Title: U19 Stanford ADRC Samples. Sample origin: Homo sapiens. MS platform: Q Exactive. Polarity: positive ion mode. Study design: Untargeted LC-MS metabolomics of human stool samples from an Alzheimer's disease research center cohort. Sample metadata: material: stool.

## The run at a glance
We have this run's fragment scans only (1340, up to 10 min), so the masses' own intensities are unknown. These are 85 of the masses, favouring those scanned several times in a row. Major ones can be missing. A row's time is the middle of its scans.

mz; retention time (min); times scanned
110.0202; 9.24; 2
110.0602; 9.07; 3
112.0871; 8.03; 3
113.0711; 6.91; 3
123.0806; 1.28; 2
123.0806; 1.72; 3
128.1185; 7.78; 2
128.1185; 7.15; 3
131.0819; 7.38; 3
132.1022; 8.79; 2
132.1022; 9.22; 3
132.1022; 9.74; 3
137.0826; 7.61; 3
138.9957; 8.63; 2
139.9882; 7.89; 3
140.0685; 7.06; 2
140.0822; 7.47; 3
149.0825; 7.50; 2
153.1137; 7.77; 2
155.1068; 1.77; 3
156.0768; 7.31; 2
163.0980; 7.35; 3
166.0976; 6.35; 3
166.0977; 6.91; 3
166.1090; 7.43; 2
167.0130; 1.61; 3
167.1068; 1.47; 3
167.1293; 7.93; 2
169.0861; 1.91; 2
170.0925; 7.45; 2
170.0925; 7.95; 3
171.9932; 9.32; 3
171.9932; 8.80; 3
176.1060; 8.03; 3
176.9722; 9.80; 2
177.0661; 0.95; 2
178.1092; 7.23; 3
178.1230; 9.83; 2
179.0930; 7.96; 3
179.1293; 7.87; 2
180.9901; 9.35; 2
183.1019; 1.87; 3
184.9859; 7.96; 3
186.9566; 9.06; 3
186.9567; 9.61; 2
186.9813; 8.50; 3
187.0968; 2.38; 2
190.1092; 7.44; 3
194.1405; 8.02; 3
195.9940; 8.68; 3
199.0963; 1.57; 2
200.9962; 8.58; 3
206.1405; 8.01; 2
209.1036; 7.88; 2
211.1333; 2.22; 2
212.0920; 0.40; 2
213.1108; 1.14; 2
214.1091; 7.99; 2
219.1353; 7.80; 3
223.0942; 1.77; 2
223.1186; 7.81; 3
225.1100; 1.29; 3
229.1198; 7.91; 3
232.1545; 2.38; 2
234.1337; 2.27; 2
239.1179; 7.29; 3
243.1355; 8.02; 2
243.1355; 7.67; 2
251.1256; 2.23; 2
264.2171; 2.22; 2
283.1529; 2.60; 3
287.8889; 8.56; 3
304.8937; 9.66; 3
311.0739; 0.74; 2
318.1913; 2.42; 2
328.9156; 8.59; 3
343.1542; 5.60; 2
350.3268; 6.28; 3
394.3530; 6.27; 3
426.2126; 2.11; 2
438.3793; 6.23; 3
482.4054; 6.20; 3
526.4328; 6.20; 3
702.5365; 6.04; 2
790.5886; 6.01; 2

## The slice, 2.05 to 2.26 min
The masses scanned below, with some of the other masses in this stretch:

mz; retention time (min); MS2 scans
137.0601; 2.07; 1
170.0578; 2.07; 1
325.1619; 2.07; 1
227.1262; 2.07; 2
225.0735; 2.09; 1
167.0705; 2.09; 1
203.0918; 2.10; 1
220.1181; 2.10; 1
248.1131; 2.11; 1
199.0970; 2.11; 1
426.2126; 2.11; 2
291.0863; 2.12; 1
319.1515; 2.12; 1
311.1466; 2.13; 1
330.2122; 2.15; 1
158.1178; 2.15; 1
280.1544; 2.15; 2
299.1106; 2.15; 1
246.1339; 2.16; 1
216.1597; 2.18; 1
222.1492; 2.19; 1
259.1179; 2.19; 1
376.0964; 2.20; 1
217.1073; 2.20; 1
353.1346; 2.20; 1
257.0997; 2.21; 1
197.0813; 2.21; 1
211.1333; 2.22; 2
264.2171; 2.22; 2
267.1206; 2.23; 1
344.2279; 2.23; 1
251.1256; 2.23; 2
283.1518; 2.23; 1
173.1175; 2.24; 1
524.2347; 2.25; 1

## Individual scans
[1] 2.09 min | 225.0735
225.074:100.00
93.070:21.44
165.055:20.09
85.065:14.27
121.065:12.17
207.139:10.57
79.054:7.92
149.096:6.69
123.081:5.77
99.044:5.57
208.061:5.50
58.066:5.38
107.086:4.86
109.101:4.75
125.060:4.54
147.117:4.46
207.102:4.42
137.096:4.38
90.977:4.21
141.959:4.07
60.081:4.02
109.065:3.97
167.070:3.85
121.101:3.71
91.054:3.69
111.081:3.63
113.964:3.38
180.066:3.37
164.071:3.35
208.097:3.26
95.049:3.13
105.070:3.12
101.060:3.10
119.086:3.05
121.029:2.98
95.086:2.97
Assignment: Likely formula C9H14O5 ([M+Na]+, ion C9H14NaO5+).
Assigned peaks: 225.074 precursor; 167.070 C9H11O3+; 165.055 C9H9O3+; 125.060 C7H9O2+; 123.081 C8H11O+; 121.065 C8H9O+; 121.029 C7H5O2+; 111.081 C7H11O+; 109.065 C7H9O+; 107.086 C8H11+; 105.070 C8H9+; 101.060 C5H9O2+; 99.044 C5H7O2+; 95.086 C7H11+; 95.049 C6H7O+; 93.070 C7H9+; 91.054 C7H7+; 85.065 C5H9O+; 79.054 C6H7+

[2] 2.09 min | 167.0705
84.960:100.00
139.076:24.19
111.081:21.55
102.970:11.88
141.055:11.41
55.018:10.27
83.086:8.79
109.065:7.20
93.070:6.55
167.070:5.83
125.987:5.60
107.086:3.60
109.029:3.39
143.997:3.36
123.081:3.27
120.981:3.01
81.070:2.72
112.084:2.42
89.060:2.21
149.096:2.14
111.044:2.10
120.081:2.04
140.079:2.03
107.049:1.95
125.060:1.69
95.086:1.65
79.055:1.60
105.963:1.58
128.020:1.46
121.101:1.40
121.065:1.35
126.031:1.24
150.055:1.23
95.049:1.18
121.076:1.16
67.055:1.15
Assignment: The ion is C9H11O3+. Much of the strong signal is not assigned to this ion.

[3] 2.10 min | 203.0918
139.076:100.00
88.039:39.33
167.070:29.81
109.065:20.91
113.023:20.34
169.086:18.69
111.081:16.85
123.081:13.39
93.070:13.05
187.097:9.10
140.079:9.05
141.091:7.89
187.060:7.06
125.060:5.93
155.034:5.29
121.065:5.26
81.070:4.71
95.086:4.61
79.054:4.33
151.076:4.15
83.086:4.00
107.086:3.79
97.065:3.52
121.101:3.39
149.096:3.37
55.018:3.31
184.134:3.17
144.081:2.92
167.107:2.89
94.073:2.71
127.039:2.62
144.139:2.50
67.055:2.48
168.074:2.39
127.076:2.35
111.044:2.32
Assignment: Comes out with scan 1, and together they fit one molecule, C9H14O5, as [M+Na]+ there and [M+H]+ here. So this ion is probably C9H15O5+.
Assigned peaks: 187.060 C8H11O5+; 167.070 C9H11O3+; 155.034 C7H7O4+; 141.091 C8H13O2+; 139.076 C8H11O2+; 125.060 C7H9O2+; 123.081 C8H11O+; 121.065 C8H9O+; 113.023 C5H5O3+; 111.081 C7H11O+; 109.065 C7H9O+; 95.086 C7H11+; 93.070 C7H9+; 81.070 C6H9+; 79.054 C6H7+

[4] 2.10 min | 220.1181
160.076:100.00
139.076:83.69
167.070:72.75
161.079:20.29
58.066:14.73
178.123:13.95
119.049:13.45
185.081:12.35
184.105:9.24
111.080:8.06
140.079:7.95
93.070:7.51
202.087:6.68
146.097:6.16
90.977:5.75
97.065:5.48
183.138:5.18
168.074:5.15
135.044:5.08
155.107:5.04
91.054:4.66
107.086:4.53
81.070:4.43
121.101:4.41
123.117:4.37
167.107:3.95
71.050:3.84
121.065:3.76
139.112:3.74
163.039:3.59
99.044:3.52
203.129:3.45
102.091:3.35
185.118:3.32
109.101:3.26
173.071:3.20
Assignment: Elutes with scan 1, and together they fit one molecule, C9H14O5, as [M+Na]+ there and [M+NH4]+ here. The ion is then C9H18NO5+.
Assigned peaks: 185.081 C9H13O4+; 167.070 C9H11O3+; 139.076 C8H11O2+; 135.044 C8H7O2+; 119.049 C8H7O+; 111.080 C7H11O+; 107.086 C8H11+; 97.065 C6H9O+; 93.070 C7H9+; 91.054 C7H7+; 81.070 C6H9+

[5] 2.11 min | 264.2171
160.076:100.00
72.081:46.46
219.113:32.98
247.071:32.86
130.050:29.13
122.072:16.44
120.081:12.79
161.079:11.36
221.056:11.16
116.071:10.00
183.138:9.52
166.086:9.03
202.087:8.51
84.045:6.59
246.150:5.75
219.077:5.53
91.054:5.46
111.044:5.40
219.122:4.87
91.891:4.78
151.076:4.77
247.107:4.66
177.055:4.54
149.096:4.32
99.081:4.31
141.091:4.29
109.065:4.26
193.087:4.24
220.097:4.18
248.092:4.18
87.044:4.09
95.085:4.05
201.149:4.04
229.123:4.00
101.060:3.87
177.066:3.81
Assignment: Best ion formula, uncertain: C13H30NO4+. A better scan would help confirm this. Much of the strong signal is not assigned to this ion.

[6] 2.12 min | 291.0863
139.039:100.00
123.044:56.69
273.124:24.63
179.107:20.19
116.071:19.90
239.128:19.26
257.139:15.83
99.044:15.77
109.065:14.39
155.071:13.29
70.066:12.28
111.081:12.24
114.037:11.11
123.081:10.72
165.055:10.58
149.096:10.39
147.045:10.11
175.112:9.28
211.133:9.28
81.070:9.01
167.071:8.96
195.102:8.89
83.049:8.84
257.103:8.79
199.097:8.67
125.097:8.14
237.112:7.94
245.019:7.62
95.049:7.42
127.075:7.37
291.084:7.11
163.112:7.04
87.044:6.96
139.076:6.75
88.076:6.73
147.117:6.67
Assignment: Low-mass fragments fit 167.071 C9H11O3+, 155.071 C8H11O3+, 149.096 C10H13O+, 139.076 C8H11O2+, 139.039 C7H7O3+, 127.075 C7H11O2+, 123.081 C8H11O+, 123.044 C7H7O2+, 116.071 C5H10NO2+, 111.081 C7H11O+, 109.065 C7H9O+, 99.044 C5H7O2+, 95.049 C6H7O+, 88.076 C4H10NO+, 87.044 C4H7O2+, 83.049 C5H7O+, 81.070 C6H9+, 70.066 C4H8N+. No formula scored well. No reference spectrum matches.

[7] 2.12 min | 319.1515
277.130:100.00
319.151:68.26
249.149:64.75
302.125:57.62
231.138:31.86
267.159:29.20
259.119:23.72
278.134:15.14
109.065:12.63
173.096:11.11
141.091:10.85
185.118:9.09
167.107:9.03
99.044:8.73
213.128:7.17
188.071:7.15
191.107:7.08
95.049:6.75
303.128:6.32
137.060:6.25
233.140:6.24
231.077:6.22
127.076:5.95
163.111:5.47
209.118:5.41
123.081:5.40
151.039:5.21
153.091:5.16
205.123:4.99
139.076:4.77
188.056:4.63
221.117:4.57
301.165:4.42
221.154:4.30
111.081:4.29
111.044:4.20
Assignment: Best ion formula, uncertain: C14H19N6O3+. A better scan would help confirm this.
Assigned peaks: 319.151 precursor; 302.125 C14H16N5O3+; 277.130 C13H17N4O3+; 259.119 C13H15N4O2+; 231.077 C12H11N2O3+; 188.071 C11H10NO2+; 188.056 C8H6N5O+; 185.118 C10H17O3+; 167.107 C10H15O2+; 153.091 C9H13O2+; 151.039 C8H7O3+; 141.091 C8H13O2+; 139.076 C8H11O2+; 137.060 C8H9O2+; 127.076 C7H11O2+; 123.081 C8H11O+; 111.081 C7H11O+; 111.044 C6H7O2+; 109.065 C7H9O+; 99.044 C5H7O2+; 95.049 C6H7O+

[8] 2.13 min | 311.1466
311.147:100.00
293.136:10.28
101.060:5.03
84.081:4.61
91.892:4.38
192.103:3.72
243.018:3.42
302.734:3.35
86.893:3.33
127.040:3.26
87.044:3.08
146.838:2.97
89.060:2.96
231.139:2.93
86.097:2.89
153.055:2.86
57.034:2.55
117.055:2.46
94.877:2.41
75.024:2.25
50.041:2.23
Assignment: Neutral losses: H2O to 293.136. Low-mass fragments fit 127.040 C6H7O3+, 117.055 C5H9O3+, 101.060 C5H9O2+, 89.060 C4H9O2+, 87.044 C4H7O2+, 86.097 C5H12N+, 84.081 C5H10N+. Possible markers: 89.060 (polyethylene glycol unit), 86.097 (leucine or isoleucine immonium), 84.081 (lysine or pipecolate immonium). No formula scored well. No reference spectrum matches.

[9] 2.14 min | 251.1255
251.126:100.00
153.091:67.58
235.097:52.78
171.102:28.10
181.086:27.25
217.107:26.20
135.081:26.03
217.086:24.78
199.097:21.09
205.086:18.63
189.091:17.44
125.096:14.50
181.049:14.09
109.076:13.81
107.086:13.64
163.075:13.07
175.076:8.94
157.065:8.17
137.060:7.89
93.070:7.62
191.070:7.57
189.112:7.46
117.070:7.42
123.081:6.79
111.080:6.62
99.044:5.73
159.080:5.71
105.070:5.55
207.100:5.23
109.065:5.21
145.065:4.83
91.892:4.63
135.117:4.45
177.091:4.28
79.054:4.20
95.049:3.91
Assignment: Best ion formula, uncertain: C12H20NaO4+.
Assigned peaks: 251.126 precursor; 207.100 C10H16NaO3+; 199.097 C10H15O4+; 189.112 C9H17O4+; 181.086 C10H13O3+; 177.091 C11H13O2+; 171.102 C9H15O3+; 163.075 C10H11O2+; 159.080 C11H11O+; 153.091 C9H13O2+; 145.065 C10H9O+; 137.060 C8H9O2+; 135.117 C10H15+; 135.081 C9H11O+; 125.096 C8H13O+; 123.081 C8H11O+; 117.070 C9H9+; 111.080 C7H11O+; 109.065 C7H9O+; 107.086 C8H11+; 105.070 C8H9+; 99.044 C5H7O2+; 95.049 C6H7O+; 93.070 C7H9+; 79.054 C6H7+

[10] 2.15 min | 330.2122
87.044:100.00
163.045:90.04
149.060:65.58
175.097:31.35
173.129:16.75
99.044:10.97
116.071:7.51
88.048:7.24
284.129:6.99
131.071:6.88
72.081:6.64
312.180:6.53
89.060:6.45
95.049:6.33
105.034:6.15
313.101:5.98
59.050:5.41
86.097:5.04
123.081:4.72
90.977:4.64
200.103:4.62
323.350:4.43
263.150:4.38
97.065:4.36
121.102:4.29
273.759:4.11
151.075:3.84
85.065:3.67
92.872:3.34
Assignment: Low-mass fragments fit 173.129 C8H17N2O2+, 116.071 C5H10NO2+, 99.044 C5H7O2+, 95.049 C6H7O+, 89.060 C4H9O2+, 87.044 C4H7O2+, 86.097 C5H12N+, 72.081 C4H10N+, 59.050 C3H7O+. No formula scored well. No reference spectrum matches.

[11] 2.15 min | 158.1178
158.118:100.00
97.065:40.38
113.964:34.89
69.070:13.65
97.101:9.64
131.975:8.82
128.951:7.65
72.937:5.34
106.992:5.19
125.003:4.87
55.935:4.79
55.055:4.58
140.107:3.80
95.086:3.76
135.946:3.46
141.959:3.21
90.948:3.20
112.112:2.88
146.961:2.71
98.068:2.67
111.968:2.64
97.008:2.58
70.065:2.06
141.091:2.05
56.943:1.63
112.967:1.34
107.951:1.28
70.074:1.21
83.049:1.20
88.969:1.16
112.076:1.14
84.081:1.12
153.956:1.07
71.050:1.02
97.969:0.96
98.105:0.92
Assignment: The ion is C8H16NO2+.

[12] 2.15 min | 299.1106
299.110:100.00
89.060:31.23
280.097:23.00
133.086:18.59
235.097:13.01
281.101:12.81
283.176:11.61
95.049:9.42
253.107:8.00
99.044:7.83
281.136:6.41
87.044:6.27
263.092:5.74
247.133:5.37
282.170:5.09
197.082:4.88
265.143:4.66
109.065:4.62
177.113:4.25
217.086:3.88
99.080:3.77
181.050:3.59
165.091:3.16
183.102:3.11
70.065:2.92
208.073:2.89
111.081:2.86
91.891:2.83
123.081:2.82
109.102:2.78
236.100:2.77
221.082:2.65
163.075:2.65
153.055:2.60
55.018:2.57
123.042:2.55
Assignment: Likely formula C12H20O7 ([M+Na]+, ion C12H20NaO7+). Another ion of the same compound would help confirm this.
Assigned peaks: 299.110 precursor; 281.101 C12H18NaO6+; 221.082 C12H13O4+; 197.082 C10H13O4+; 183.102 C10H15O3+; 181.050 C9H9O4+; 177.113 C8H17O4+; 165.091 C10H13O2+; 163.075 C10H11O2+; 153.055 C8H9O3+; 133.086 C6H13O3+; 123.081 C8H11O+; 123.042 C5H8NaO2+; 111.081 C7H11O+; 109.102 C8H13+; 109.065 C7H9O+; 99.080 C6H11O+; 99.044 C5H7O2+; 95.049 C6H7O+; 89.060 C4H9O2+; 87.044 C4H7O2+; 55.018 C3H3O+

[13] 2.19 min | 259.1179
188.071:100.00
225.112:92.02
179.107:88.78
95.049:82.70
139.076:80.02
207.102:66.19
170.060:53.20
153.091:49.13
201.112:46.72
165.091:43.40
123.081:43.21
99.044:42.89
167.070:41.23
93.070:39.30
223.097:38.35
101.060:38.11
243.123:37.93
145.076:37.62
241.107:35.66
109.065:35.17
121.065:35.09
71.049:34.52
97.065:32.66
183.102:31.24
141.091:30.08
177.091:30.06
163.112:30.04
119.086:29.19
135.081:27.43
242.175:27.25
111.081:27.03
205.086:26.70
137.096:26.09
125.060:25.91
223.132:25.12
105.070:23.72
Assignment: The ion is C12H19O6+.
Assigned peaks: 241.107 C12H17O5+; 223.097 C12H15O4+; 205.086 C12H13O3+; 201.112 C10H17O4+; 183.102 C10H15O3+; 179.107 C11H15O2+; 177.091 C11H13O2+; 167.070 C9H11O3+; 165.091 C10H13O2+; 163.112 C11H15O+; 153.091 C9H13O2+; 141.091 C8H13O2+; 139.076 C8H11O2+; 137.096 C9H13O+; 135.081 C9H11O+; 125.060 C7H9O2+; 123.081 C8H11O+; 121.065 C8H9O+; 119.086 C9H11+; 111.081 C7H11O+; 109.065 C7H9O+; 105.070 C8H9+; 101.060 C5H9O2+; 99.044 C5H7O2+; 97.065 C6H9O+; 95.049 C6H7O+; 93.070 C7H9+; 71.049 C4H7O+

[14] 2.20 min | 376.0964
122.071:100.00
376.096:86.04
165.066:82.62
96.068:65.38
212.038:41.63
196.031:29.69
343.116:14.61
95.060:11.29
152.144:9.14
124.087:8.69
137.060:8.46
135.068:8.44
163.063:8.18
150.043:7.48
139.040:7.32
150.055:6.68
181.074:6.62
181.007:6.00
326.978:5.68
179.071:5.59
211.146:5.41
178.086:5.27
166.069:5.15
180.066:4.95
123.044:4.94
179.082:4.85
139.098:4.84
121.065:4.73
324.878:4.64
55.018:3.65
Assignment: Likely formula C17H17N3O5S ([M+H]+, ion C17H18N3O5S+). Class: Benzimidazoles. A better scan would help confirm this.
Assigned peaks: 376.096 precursor; 343.116 C17H17N3O5+•; 212.038 C9H10NO3S+; 181.007 C7H5N2O2S+; 180.066 C9H10NO3+; 179.082 C9H11N2O2+; 179.071 C10H11O3+; 178.086 C10H12NO2+; 165.066 C8H9N2O2+; 150.055 C8H8NO2+; 139.040 C7H7O3+; 137.060 C8H9O2+; 124.087 C6H10N3+; 123.044 C7H7O2+; 122.071 C6H8N3+; 121.065 C8H9O+; 95.060 C5H7N2+

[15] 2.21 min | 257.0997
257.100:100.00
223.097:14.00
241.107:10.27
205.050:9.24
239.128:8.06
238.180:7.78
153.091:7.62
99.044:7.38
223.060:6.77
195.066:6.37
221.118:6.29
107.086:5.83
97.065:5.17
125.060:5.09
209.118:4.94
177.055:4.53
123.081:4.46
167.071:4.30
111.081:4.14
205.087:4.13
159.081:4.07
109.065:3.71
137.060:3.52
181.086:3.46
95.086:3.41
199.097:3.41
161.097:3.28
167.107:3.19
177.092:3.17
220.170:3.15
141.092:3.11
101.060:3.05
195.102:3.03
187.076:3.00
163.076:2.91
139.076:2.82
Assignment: The ion is C10H18NaO6+. Another ion of the same compound would help confirm this.

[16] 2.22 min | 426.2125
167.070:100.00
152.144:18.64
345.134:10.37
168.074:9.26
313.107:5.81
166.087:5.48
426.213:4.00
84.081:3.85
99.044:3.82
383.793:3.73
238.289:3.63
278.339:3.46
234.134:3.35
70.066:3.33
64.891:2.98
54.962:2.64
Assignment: Likely formula C21H28O8 ([M+NH4]+, ion C21H32NO8+).
Assigned peaks: 426.213 precursor; 345.134 C19H21O6+; 313.107 C18H17O5+; 167.070 C9H11O3+; 166.087 C9H12NO2+; 152.144 C10H18N+

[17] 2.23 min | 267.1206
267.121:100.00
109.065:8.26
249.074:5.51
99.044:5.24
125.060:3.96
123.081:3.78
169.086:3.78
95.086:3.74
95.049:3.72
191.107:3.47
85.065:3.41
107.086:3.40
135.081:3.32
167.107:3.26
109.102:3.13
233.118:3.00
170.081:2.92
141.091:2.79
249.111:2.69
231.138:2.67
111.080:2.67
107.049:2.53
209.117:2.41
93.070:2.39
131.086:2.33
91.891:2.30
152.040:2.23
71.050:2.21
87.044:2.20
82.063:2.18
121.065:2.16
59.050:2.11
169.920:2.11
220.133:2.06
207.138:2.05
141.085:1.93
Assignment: Likely formula C12H20O5 ([M+Na]+, ion C12H20NaO5+). A better scan would help confirm this.
Assigned peaks: 267.121 precursor; 249.111 C12H18NaO4+; 209.117 C12H17O3+; 191.107 C12H15O2+; 169.086 C9H13O3+; 167.107 C10H15O2+; 141.091 C8H13O2+; 135.081 C9H11O+; 131.086 C10H11+; 125.060 C7H9O2+; 123.081 C8H11O+; 121.065 C8H9O+; 111.080 C7H11O+; 109.102 C8H13+; 109.065 C7H9O+; 107.086 C8H11+; 107.049 C7H7O+; 99.044 C5H7O2+; 95.086 C7H11+; 95.049 C6H7O+; 93.070 C7H9+; 87.044 C4H7O2+; 85.065 C5H9O+; 71.050 C4H7O+; 59.050 C3H7O+

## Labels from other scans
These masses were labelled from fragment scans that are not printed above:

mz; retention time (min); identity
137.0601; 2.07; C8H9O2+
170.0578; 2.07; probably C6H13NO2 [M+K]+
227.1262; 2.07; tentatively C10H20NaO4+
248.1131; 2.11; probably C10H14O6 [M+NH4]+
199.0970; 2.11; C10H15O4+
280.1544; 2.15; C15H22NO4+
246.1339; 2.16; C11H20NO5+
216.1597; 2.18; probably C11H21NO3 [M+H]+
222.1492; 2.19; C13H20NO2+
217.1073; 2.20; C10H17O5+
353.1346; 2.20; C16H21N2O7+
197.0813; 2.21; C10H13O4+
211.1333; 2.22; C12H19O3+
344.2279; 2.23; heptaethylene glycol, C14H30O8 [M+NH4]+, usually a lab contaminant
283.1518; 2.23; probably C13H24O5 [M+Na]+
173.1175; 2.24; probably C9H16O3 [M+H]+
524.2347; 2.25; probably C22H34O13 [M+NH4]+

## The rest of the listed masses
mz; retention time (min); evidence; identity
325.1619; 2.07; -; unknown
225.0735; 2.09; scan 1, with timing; probably [M+Na]+ of the molecule that gives 220.1181 (C9H14O5)
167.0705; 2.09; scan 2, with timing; probably [M+H-2H2O]+ of the molecule that gives 220.1181 (C9H14O5)
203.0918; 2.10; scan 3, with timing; probably [M+H]+ of the molecule that gives 220.1181 (C9H14O5)
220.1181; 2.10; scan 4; probably C9H14O5 [M+NH4]+
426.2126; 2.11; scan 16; probably C21H28O8 [M+NH4]+
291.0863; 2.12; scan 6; unknown
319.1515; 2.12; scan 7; tentatively C14H19N6O3+
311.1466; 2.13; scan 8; unknown
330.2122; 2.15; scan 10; unknown
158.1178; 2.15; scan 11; probably C8H16NO2+
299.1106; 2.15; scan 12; probably C12H20O7 [M+Na]+
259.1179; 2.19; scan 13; C12H19O6+
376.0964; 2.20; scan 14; probably C17H17N3O5S [M+H]+
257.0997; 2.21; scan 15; probably C10H18NaO6+
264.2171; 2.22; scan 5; tentatively C13H30NO4+ (the spectrum may be mixed)
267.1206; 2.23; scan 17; probably C12H20O5 [M+Na]+
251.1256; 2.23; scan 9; tentatively C12H20NaO4+

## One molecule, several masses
- At 2.10 min, 4 masses probably come from one molecule, C9H14O5: 220.1181 [M+NH4]+, 203.0918 [M+H]+, 225.0735 [M+Na]+ and 167.0705 [M+H-2H2O]+.